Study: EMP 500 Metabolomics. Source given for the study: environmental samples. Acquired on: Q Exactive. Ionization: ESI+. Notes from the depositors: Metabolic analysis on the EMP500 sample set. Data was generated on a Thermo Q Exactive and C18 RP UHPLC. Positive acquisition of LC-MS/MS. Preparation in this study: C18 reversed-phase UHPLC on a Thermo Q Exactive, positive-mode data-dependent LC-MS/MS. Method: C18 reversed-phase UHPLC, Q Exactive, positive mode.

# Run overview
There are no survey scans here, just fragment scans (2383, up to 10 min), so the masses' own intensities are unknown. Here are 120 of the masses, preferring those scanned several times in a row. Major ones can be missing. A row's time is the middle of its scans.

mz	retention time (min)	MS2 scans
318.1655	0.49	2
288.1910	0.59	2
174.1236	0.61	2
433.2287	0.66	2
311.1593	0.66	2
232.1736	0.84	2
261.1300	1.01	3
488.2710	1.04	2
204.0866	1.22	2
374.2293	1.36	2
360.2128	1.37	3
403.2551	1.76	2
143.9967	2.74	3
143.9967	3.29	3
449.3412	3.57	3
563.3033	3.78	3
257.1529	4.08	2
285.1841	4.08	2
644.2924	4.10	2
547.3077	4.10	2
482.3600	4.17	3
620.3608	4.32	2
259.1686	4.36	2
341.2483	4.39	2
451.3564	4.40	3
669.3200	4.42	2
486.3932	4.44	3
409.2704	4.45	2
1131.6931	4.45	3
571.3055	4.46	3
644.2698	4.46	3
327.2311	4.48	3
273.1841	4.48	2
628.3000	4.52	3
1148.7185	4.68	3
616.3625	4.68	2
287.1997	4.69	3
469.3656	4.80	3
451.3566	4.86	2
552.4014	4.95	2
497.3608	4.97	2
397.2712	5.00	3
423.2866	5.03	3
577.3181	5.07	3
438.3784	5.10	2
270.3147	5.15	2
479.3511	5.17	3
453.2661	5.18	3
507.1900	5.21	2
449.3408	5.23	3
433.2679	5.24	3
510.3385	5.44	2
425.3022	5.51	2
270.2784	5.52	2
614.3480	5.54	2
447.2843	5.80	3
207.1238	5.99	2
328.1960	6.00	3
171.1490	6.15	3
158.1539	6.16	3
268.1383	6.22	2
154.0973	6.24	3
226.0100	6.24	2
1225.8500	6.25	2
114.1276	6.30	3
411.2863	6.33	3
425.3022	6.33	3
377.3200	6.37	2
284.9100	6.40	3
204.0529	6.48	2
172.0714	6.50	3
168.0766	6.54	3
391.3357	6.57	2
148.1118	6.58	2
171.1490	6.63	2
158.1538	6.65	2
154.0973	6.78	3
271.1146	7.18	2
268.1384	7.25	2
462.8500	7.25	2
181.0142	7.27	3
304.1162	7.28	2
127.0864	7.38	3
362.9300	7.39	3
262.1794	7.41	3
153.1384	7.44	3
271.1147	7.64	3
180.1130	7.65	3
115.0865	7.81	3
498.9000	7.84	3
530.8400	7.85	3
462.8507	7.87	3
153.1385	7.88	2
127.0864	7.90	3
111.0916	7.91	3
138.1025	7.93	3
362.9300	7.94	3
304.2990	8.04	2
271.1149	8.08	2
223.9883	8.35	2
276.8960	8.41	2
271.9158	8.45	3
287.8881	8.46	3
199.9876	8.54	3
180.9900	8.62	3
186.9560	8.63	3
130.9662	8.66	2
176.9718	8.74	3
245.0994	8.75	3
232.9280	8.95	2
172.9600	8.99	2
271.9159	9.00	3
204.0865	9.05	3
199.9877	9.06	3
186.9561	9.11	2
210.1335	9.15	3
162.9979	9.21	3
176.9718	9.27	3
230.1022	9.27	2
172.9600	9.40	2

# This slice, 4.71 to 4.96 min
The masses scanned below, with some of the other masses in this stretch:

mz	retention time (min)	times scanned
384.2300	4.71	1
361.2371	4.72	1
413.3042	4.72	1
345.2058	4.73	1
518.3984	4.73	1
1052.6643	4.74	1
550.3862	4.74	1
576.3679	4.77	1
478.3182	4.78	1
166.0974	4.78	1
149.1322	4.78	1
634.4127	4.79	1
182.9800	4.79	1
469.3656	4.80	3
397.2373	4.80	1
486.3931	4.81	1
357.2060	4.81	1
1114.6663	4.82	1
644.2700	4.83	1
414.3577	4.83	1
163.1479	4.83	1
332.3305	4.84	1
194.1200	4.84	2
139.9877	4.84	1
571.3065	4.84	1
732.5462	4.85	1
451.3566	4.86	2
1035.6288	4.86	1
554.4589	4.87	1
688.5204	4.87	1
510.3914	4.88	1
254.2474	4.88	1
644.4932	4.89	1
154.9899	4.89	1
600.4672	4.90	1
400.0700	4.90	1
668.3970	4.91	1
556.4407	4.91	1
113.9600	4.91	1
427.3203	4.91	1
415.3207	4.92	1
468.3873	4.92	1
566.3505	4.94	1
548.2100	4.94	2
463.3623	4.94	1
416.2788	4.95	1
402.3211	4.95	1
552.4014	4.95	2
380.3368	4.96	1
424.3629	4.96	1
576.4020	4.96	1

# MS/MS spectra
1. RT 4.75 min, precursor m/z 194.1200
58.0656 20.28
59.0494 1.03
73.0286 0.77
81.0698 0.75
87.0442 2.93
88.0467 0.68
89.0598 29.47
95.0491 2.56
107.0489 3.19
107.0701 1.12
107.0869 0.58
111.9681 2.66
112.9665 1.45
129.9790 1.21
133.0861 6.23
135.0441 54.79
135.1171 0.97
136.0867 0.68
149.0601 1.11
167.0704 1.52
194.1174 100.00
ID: Ion C11H16NO2+, likely [M+H]+ of C11H15NO2; structure open. Estimated probability 0.82.
Annotated peaks:
- m/z 58.0656 C3H8N+
- m/z 87.0442 C4H7O2+
- m/z 95.0491 C6H7O+
- m/z 107.0489 C7H7O+
- m/z 135.0441 C8H7O2+
- m/z 194.1174 C11H16NO2+ (precursor)
Ranked candidates for C11H15NO2 [M+H]+:
- Butyl 4-aminobenzoate, CCCCOC(=O)c1ccc(N)cc1 0.20
- pentyl pyridine-4-carboxylate, CCCCCOC(=O)c1ccncc1 0.04
- other 0.76

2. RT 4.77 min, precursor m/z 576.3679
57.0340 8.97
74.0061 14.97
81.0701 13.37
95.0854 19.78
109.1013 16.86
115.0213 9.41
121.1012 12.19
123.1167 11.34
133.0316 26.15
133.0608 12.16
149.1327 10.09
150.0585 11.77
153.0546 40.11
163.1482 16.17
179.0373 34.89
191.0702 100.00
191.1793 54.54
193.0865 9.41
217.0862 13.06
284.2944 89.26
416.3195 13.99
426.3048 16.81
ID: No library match. Formula: undetermined. Small ions: 163.1482 C12H19+, 153.0546 C8H9O3+, 149.1327 C11H17+, 123.1167 C9H15+, 121.1012 C9H13+, 109.1013 C8H13+, 95.0854 C7H11+, 81.0701 C6H9+, 57.0340 C3H5O+.

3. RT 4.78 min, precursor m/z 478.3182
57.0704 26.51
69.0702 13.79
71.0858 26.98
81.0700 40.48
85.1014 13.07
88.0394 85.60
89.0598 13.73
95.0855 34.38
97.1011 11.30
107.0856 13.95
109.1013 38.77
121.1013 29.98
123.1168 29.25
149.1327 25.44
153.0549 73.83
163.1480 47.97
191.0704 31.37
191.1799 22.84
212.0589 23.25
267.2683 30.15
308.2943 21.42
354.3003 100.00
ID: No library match. Candidate ion formulas, none certain: C24H48NO6S+, score 0.78; C27H44NO6+, score 0.10. Assuming C24H48NO6S+: fragment formulas: 354.3003 C21H40NO3+, 308.2943 C20H38NO+, 267.2683 C18H35O+, 212.0589 C6H14NO5S+, 191.1799 C14H23+, 191.0704 C11H11O3+, 163.1480 C12H19+, 153.0549 C8H9O3+, 149.1327 C11H17+, 123.1168 C9H15+, 121.1013 C9H13+, 109.1013 C8H13+, 107.0856 C8H11+, 97.1011 C7H13+, 95.0855 C7H11+, 88.0394 C3H6NO2+, 85.1014 C6H13+, 81.0700 C6H9+, 71.0858 C5H11+, 69.0702 C5H9+, 57.0704 C4H9+.

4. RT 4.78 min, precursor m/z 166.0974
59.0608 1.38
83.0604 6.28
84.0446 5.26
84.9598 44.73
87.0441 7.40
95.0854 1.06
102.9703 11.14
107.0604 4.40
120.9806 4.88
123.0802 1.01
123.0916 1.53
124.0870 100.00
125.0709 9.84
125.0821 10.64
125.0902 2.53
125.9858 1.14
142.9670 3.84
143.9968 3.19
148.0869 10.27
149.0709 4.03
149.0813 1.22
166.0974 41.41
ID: Ion formula probably C8H12N3O+. Estimated probability 0.68.
Annotated peaks:
- m/z 83.0604 C4H7N2+
- m/z 84.0446 C4H6NO+
- m/z 107.0604 C6H7N2+
- m/z 124.0870 C6H10N3+
- m/z 125.0709 C6H9N2O+
- m/z 148.0869 C8H10N3+
- m/z 149.0709 C8H9N2O+
- m/z 166.0974 C8H12N3O+ (precursor)
Ranked candidates for C8H11N3O [M+H]+:
- N-(4,6-dimethylpyrimidin-2-yl)acetamide, CC(=O)Nc1nc(C)cc(C)n1 0.04
- 1-(4,6-dimethyl-1,3,5-triazin-2-yl)propan-2-one, CC(=O)Cc1nc(C)nc(C)n1 0.03
- N-(2,6-dimethylpyrimidin-4-yl)acetamide, CC(=O)Nc1cc(C)nc(C)n1 (in silico) 0.03
- other 0.90

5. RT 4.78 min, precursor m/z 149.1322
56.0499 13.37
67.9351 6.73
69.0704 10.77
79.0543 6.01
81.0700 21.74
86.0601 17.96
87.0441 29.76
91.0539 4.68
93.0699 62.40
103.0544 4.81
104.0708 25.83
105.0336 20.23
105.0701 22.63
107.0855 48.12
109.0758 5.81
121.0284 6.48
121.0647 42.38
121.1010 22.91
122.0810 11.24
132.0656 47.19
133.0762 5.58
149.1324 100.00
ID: Ion formula C11H17+; adduct and structure open.

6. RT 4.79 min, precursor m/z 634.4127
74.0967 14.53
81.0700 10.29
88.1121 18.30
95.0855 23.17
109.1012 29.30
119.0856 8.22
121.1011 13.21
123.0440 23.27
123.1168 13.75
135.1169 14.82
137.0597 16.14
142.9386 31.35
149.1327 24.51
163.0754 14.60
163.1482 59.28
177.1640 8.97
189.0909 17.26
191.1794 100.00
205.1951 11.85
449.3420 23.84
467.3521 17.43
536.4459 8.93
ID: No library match. Formula: undetermined. Small ions: 163.1482 C12H19+, 149.1327 C11H17+, 135.1169 C10H15+, 123.1168 C9H15+, 121.1011 C9H13+, 119.0856 C9H11+, 109.1012 C8H13+, 95.0855 C7H11+, 88.1121 C5H14N+, 81.0700 C6H9+, 74.0967 C4H12N+.

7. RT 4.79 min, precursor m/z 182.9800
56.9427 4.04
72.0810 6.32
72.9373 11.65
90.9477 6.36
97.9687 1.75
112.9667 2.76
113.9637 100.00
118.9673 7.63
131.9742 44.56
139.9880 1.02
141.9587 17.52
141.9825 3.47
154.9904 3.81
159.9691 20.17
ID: Likely inorganic or metal-containing ion. Estimated probability 0.80.

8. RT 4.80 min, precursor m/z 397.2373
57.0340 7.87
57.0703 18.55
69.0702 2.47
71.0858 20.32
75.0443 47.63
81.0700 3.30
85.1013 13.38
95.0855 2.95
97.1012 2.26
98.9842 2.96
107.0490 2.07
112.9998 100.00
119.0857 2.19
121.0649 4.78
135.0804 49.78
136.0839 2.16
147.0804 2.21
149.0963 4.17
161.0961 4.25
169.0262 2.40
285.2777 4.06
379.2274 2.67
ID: Ion formula probably C25H33O4+. This scan alone may not settle the call. Estimated probability 0.72.
Annotated peaks:
- m/z 57.0340 C3H5O+
- m/z 57.0703 C4H9+
- m/z 71.0858 C5H11+
- m/z 75.0443 C3H7O2+
- m/z 85.1013 C6H13+
- m/z 121.0649 C8H9O+
- m/z 135.0804 C9H11O+
- m/z 149.0963 C10H13O+
- m/z 161.0961 C11H13O+

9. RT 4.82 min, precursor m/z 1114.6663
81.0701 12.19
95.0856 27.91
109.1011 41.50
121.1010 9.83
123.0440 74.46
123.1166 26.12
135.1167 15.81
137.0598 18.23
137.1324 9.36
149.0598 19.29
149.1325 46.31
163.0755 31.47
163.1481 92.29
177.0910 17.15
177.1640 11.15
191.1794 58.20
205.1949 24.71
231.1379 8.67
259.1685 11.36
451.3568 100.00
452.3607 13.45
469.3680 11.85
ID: Ion C62H100NO12S2+, likely [2M+NH4]+ of C31H48O6S; structure open. Another ion of the same compound would help confirm this. Estimated probability 0.89.
Annotated peaks:
- m/z 81.0701 C6H9+
- m/z 95.0856 C7H11+
- m/z 109.1011 C8H13+
- m/z 121.1010 C9H13+
- m/z 123.0440 C7H7O2+
- m/z 123.1166 C9H15+
- m/z 135.1167 C10H15+
- m/z 137.0598 C8H9O2+
- m/z 137.1324 C10H17+
- m/z 149.0598 C9H9O2+
- m/z 149.1325 C11H17+
- m/z 163.0755 C10H11O2+
- m/z 163.1481 C12H19+
- m/z 177.0910 C11H13O2+
- m/z 177.1640 C13H21+
- m/z 191.1794 C14H23+
- m/z 205.1949 C15H25+
- m/z 231.1379 C15H19O2+
- m/z 259.1685 C17H23O2+
- m/z 451.3568 C31H47O2+
- m/z 469.3680 C31H49O3+

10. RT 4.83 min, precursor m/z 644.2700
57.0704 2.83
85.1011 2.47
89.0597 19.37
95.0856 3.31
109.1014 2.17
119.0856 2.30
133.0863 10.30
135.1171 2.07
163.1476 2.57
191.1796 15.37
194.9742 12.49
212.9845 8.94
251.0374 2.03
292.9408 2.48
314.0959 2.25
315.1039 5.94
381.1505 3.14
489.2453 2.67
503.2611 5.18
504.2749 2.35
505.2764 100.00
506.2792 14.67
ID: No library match. Formula: undetermined. Small ions: 133.0863 C6H13O3+, 89.0597 C4H9O2+. Commonly read as 89.0597 (polyethylene glycol unit), though other structures fit.

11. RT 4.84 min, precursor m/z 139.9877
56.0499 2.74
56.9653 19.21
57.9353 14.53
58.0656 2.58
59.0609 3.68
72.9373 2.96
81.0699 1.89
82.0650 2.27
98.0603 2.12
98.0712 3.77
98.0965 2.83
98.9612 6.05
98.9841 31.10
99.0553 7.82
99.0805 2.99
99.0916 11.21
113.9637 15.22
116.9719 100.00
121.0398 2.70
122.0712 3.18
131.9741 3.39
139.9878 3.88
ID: Likely inorganic or metal-containing ion. Estimated probability 0.80.

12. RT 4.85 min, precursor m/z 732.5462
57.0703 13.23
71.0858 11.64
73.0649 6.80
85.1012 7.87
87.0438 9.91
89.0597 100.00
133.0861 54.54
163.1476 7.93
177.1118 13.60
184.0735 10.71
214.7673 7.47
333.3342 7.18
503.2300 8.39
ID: [M+NH4]+ of C36H74O13; a weak lead is CCCCCCCCCCCCOCCOCCOCCOCCOCCOCCOCCOCCOCCOCCOCCOCCO or something close to it. Estimated probability 0.54. Class: Organooxygen compounds.
Annotated peaks:
- m/z 57.0703 C4H9+
- m/z 71.0858 C5H11+
- m/z 73.0649 C4H9O+
- m/z 85.1012 C6H13+
- m/z 87.0438 C4H7O2+
- m/z 89.0597 C4H9O2+
- m/z 133.0861 C6H13O3+
- m/z 163.1476 C12H19+
- m/z 177.1118 C8H17O4+

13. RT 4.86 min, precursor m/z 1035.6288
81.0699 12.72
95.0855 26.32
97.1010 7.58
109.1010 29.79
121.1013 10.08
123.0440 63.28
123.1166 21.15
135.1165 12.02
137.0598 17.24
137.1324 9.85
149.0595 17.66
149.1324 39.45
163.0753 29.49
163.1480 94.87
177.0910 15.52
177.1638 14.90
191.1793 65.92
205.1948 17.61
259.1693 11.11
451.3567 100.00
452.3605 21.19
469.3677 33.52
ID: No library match. Formula: undetermined. Small ions: 163.1480 C12H19+, 149.1324 C11H17+, 137.1324 C10H17+, 135.1165 C10H15+, 123.1166 C9H15+, 121.1013 C9H13+, 109.1010 C8H13+, 97.1010 C7H13+, 95.0855 C7H11+, 81.0699 C6H9+.

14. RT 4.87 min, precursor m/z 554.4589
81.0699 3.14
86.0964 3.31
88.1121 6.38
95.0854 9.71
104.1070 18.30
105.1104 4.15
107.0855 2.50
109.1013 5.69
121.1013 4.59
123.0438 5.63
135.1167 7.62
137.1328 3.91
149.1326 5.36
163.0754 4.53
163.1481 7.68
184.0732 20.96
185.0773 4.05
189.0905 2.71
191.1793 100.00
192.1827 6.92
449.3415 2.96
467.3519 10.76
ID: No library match. Formula: undetermined. Small ions: 163.1481 C12H19+, 149.1326 C11H17+, 135.1167 C10H15+, 109.1013 C8H13+, 104.1070 C5H14NO+, 95.0854 C7H11+, 88.1121 C5H14N+. Commonly read as 104.1070 (choline), though other structures fit.

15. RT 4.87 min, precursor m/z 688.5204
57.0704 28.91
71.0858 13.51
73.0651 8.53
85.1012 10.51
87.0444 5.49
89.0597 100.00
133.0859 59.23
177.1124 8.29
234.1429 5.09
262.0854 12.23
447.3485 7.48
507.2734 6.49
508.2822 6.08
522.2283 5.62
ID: [M+NH4]+ of C34H70O12; a weak lead is CCCCCCCCCCCCOCCOCCOCCOCCOCCOCCOCCOCCOCCOCCOCCO or something close to it. Estimated probability 0.56. Class: Organooxygen compounds.
Annotated peaks:
- m/z 57.0704 C4H9+
- m/z 71.0858 C5H11+
- m/z 73.0651 C4H9O+
- m/z 85.1012 C6H13+
- m/z 87.0444 C4H7O2+
- m/z 89.0597 C4H9O2+
- m/z 133.0859 C6H13O3+
- m/z 177.1124 C8H17O4+

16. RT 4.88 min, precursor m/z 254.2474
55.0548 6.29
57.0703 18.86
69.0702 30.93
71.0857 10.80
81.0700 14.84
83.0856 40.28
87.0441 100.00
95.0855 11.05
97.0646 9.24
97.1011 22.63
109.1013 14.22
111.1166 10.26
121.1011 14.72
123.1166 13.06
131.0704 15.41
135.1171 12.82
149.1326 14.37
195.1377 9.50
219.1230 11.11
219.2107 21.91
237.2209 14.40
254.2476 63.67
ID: Ion formula C16H32NO+; adduct and structure open. Estimated probability 0.97.
Annotated peaks:
- m/z 55.0548 C4H7+
- m/z 57.0703 C4H9+
- m/z 69.0702 C5H9+
- m/z 71.0857 C5H11+
- m/z 81.0700 C6H9+
- m/z 83.0856 C6H11+
- m/z 95.0855 C7H11+
- m/z 97.0646 C6H9O+
- m/z 97.1011 C7H13+
- m/z 109.1013 C8H13+
- m/z 111.1166 C8H15+
- m/z 121.1011 C9H13+
- m/z 123.1166 C9H15+
- m/z 135.1171 C10H15+
- m/z 219.2107 C16H27+
- m/z 237.2209 C16H29O+
- m/z 254.2476 C16H32NO+ (precursor)

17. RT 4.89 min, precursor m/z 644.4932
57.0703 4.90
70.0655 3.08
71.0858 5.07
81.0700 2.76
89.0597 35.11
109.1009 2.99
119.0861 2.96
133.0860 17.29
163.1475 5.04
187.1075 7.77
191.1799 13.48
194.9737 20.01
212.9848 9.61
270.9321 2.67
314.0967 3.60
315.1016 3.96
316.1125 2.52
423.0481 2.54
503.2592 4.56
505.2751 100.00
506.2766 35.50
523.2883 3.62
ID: Ion formula probably C32H70NO11+. Much of the strong signal is not assigned to this ion.

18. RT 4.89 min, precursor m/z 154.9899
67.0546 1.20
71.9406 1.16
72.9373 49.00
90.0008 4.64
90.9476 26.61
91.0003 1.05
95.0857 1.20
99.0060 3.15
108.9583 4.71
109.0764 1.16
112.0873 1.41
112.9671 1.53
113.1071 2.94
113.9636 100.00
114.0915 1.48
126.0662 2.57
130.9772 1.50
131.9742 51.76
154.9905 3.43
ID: Likely inorganic or metal-containing ion. Estimated probability 0.80.

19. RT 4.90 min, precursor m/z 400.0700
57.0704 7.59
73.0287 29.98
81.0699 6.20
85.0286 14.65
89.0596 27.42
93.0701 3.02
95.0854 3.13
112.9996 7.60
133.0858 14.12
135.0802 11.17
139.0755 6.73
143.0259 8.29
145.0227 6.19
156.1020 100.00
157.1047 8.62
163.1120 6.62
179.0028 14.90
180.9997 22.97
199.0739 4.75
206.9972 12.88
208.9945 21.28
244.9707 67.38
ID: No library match. Formula: undetermined. Small ions: 163.1120 C11H15O+, 156.1020 C8H14NO2+, 89.0596 C4H9O2+, 85.0286 C4H5O2+, 81.0699 C6H9+, 73.0287 C3H5O2+, 57.0704 C4H9+. Commonly read as 89.0596 (polyethylene glycol unit), though other structures fit.

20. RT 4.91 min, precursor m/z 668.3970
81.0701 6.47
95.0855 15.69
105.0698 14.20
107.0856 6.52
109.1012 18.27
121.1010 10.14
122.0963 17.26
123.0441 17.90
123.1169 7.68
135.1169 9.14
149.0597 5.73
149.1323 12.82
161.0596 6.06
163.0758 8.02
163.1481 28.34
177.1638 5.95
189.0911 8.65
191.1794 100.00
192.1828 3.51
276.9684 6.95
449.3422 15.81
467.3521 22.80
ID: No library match. Formula: undetermined. Small ions: 163.1481 C12H19+, 149.1323 C11H17+, 135.1169 C10H15+, 123.1169 C9H15+, 123.0441 C7H7O2+, 122.0963 C8H12N+, 121.1010 C9H13+, 109.1012 C8H13+, 107.0856 C8H11+, 105.0698 C8H9+, 95.0855 C7H11+, 81.0701 C6H9+.

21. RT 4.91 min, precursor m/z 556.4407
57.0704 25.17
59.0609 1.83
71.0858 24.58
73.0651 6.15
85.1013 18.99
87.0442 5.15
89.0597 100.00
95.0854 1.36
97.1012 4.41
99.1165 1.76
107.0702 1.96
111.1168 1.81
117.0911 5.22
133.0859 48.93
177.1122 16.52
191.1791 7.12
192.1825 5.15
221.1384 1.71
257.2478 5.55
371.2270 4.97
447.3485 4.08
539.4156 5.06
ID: [M+NH4]+ of C28H58O9; probably Octaethylene glycol monododecyl ether, CCCCCCCCCCCCOCCOCCOCCOCCOCCOCCOCCOCCO or a near isomer. Estimated probability 0.74. Class: Organooxygen compounds.
Annotated peaks:
- m/z 57.0704 C4H9+
- m/z 71.0858 C5H11+
- m/z 73.0651 C4H9O+
- m/z 85.1013 C6H13+
- m/z 87.0442 C4H7O2+
- m/z 89.0597 C4H9O2+
- m/z 97.1012 C7H13+
- m/z 117.0911 C6H13O2+
- m/z 133.0859 C6H13O3+
- m/z 177.1122 C8H17O4+
- m/z 191.1791 C14H23+
- m/z 257.2478 C16H33O2+
- m/z 371.2270 C16H35O9+
- m/z 539.4156 C28H59O9+

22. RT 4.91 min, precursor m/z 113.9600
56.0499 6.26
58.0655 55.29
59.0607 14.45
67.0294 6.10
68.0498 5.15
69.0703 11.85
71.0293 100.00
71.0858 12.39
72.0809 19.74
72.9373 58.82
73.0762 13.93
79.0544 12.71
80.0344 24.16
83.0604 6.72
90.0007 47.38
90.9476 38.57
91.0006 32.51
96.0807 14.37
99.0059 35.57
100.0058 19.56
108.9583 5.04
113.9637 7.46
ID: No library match. Formula: undetermined.

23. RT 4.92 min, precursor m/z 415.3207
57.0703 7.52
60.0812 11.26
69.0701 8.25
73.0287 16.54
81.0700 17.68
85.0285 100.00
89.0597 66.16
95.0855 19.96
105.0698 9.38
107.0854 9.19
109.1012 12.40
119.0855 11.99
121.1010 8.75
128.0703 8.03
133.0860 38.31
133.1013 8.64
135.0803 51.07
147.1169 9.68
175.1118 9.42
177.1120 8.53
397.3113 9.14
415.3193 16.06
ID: Ion C27H43O3+, likely [M+H]+ of C27H42O3; structure open. Estimated probability 0.84.
Annotated peaks:
- m/z 57.0703 C4H9+
- m/z 69.0701 C5H9+
- m/z 73.0287 C3H5O2+
- m/z 81.0700 C6H9+
- m/z 85.0285 C4H5O2+
- m/z 95.0855 C7H11+
- m/z 105.0698 C8H9+
- m/z 107.0854 C8H11+
- m/z 109.1012 C8H13+
- m/z 119.0855 C9H11+
- m/z 121.1010 C9H13+
- m/z 133.1013 C10H13+
- m/z 135.0803 C9H11O+
- m/z 147.1169 C11H15+
- m/z 175.1118 C12H15O+
- m/z 397.3113 C27H41O2+
- m/z 415.3193 C27H43O3+ (precursor)
Ranked candidates for C27H42O3 [M+H]+:
- CC(C)=CCCC(C)C1CCC2C1(C)CCC1C23C=CC2(CC(O)CCC12C)OO3 0.21
- other 0.79

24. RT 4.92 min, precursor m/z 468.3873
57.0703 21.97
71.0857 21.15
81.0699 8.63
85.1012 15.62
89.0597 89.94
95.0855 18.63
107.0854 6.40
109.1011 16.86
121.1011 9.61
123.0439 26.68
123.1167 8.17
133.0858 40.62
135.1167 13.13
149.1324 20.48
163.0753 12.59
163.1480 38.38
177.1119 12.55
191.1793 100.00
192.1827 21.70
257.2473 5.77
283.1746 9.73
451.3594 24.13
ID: [M+NH4]+ of C24H50O7; a weak lead is Hexaethylene glycol monododecyl ether, CCCCCCCCCCCCOCCOCCOCCOCCOCCOCCO or something close to it. Estimated probability 0.61. Class: Organooxygen compounds. This scan alone may not settle the call.
Annotated peaks:
- m/z 57.0703 C4H9+
- m/z 71.0857 C5H11+
- m/z 81.0699 C6H9+
- m/z 85.1012 C6H13+
- m/z 95.0855 C7H11+
- m/z 107.0854 C8H11+
- m/z 109.1011 C8H13+
- m/z 121.1011 C9H13+
- m/z 123.0439 C7H7O2+
- m/z 123.1167 C9H15+
- m/z 135.1167 C10H15+
- m/z 149.1324 C11H17+
- m/z 163.0753 C10H11O2+
- m/z 163.1480 C12H19+
- m/z 191.1793 C14H23+
- m/z 257.2473 C16H33O2+
- m/z 283.1746 C12H27O7+

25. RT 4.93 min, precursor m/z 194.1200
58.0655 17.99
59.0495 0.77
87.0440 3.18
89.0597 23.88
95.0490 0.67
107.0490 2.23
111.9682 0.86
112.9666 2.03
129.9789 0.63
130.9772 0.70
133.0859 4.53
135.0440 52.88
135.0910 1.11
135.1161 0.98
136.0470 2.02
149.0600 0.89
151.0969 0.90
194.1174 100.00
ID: Ion C11H16NO2+, likely [M+H]+ of C11H15NO2; structure open. Estimated probability 0.82.
Annotated peaks:
- m/z 58.0655 C3H8N+
- m/z 87.0440 C4H7O2+
- m/z 107.0490 C7H7O+
- m/z 135.0440 C8H7O2+
- m/z 194.1174 C11H16NO2+ (precursor)
Ranked candidates for C11H15NO2 [M+H]+:
- Butyl 4-aminobenzoate, CCCCOC(=O)c1ccc(N)cc1 0.20
- pentyl pyridine-4-carboxylate, CCCCCOC(=O)c1ccncc1 0.04
- other 0.76

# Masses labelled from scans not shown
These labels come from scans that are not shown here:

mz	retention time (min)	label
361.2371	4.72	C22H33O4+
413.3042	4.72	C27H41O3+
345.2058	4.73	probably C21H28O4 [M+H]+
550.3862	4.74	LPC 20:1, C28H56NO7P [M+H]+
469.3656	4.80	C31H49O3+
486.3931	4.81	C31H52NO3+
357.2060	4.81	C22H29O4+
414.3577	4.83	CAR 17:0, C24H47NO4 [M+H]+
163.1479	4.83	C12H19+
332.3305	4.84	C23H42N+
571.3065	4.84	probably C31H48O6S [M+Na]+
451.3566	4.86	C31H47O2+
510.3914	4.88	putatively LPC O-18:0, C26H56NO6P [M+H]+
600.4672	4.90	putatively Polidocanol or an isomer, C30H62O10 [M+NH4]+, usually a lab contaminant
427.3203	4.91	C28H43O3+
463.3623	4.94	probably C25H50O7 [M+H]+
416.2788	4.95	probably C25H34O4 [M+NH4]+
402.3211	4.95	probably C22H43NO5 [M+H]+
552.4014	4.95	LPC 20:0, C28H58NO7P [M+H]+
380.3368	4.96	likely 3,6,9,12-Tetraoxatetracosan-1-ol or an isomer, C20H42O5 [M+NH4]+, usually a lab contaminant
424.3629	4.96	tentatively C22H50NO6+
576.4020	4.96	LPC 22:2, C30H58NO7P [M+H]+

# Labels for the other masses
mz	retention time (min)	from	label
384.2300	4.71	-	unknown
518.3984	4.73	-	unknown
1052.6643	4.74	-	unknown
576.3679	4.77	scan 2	unknown
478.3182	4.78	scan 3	unknown
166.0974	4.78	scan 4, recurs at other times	tentatively C8H12N3O+ (perhaps background, or a peak's tail)
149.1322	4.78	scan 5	probably C11H17+
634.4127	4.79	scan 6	unknown
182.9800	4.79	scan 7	probably an inorganic or metal-containing ion
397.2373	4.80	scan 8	tentatively C25H33O4+
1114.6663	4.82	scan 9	probably C31H48O6S [2M+NH4]+
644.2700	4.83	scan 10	unknown
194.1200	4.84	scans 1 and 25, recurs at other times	probably C11H15NO2 [M+H]+ (perhaps background, or a peak's tail)
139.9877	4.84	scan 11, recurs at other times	probably an inorganic or metal-containing ion (perhaps background, or a peak's tail)
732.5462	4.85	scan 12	tentatively CCCCCCCCCCCCOCCOCCOCCOCCOCCOCCOCCOCCOCCOCCOCCOCCO or an isomer, C36H74O13 [M+NH4]+, usually a lab contaminant
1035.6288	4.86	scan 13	unknown
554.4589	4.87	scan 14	unknown
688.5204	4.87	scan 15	tentatively CCCCCCCCCCCCOCCOCCOCCOCCOCCOCCOCCOCCOCCOCCOCCO or an isomer, C34H70O12 [M+NH4]+, usually a lab contaminant
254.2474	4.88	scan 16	C16H32NO+
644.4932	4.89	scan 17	tentatively C32H70NO11+ (the spectrum may be mixed)
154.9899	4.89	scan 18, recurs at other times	probably an inorganic or metal-containing ion (perhaps background, or a peak's tail)
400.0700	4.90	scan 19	unknown
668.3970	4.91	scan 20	unknown
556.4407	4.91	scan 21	likely Octaethylene glycol monododecyl ether or an isomer, C28H58O9 [M+NH4]+, usually a lab contaminant
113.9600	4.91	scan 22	unknown
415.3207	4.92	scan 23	probably C27H42O3 [M+H]+
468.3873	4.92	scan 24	tentatively Hexaethylene glycol monododecyl ether or an isomer, C24H50O7 [M+NH4]+, usually a lab contaminant
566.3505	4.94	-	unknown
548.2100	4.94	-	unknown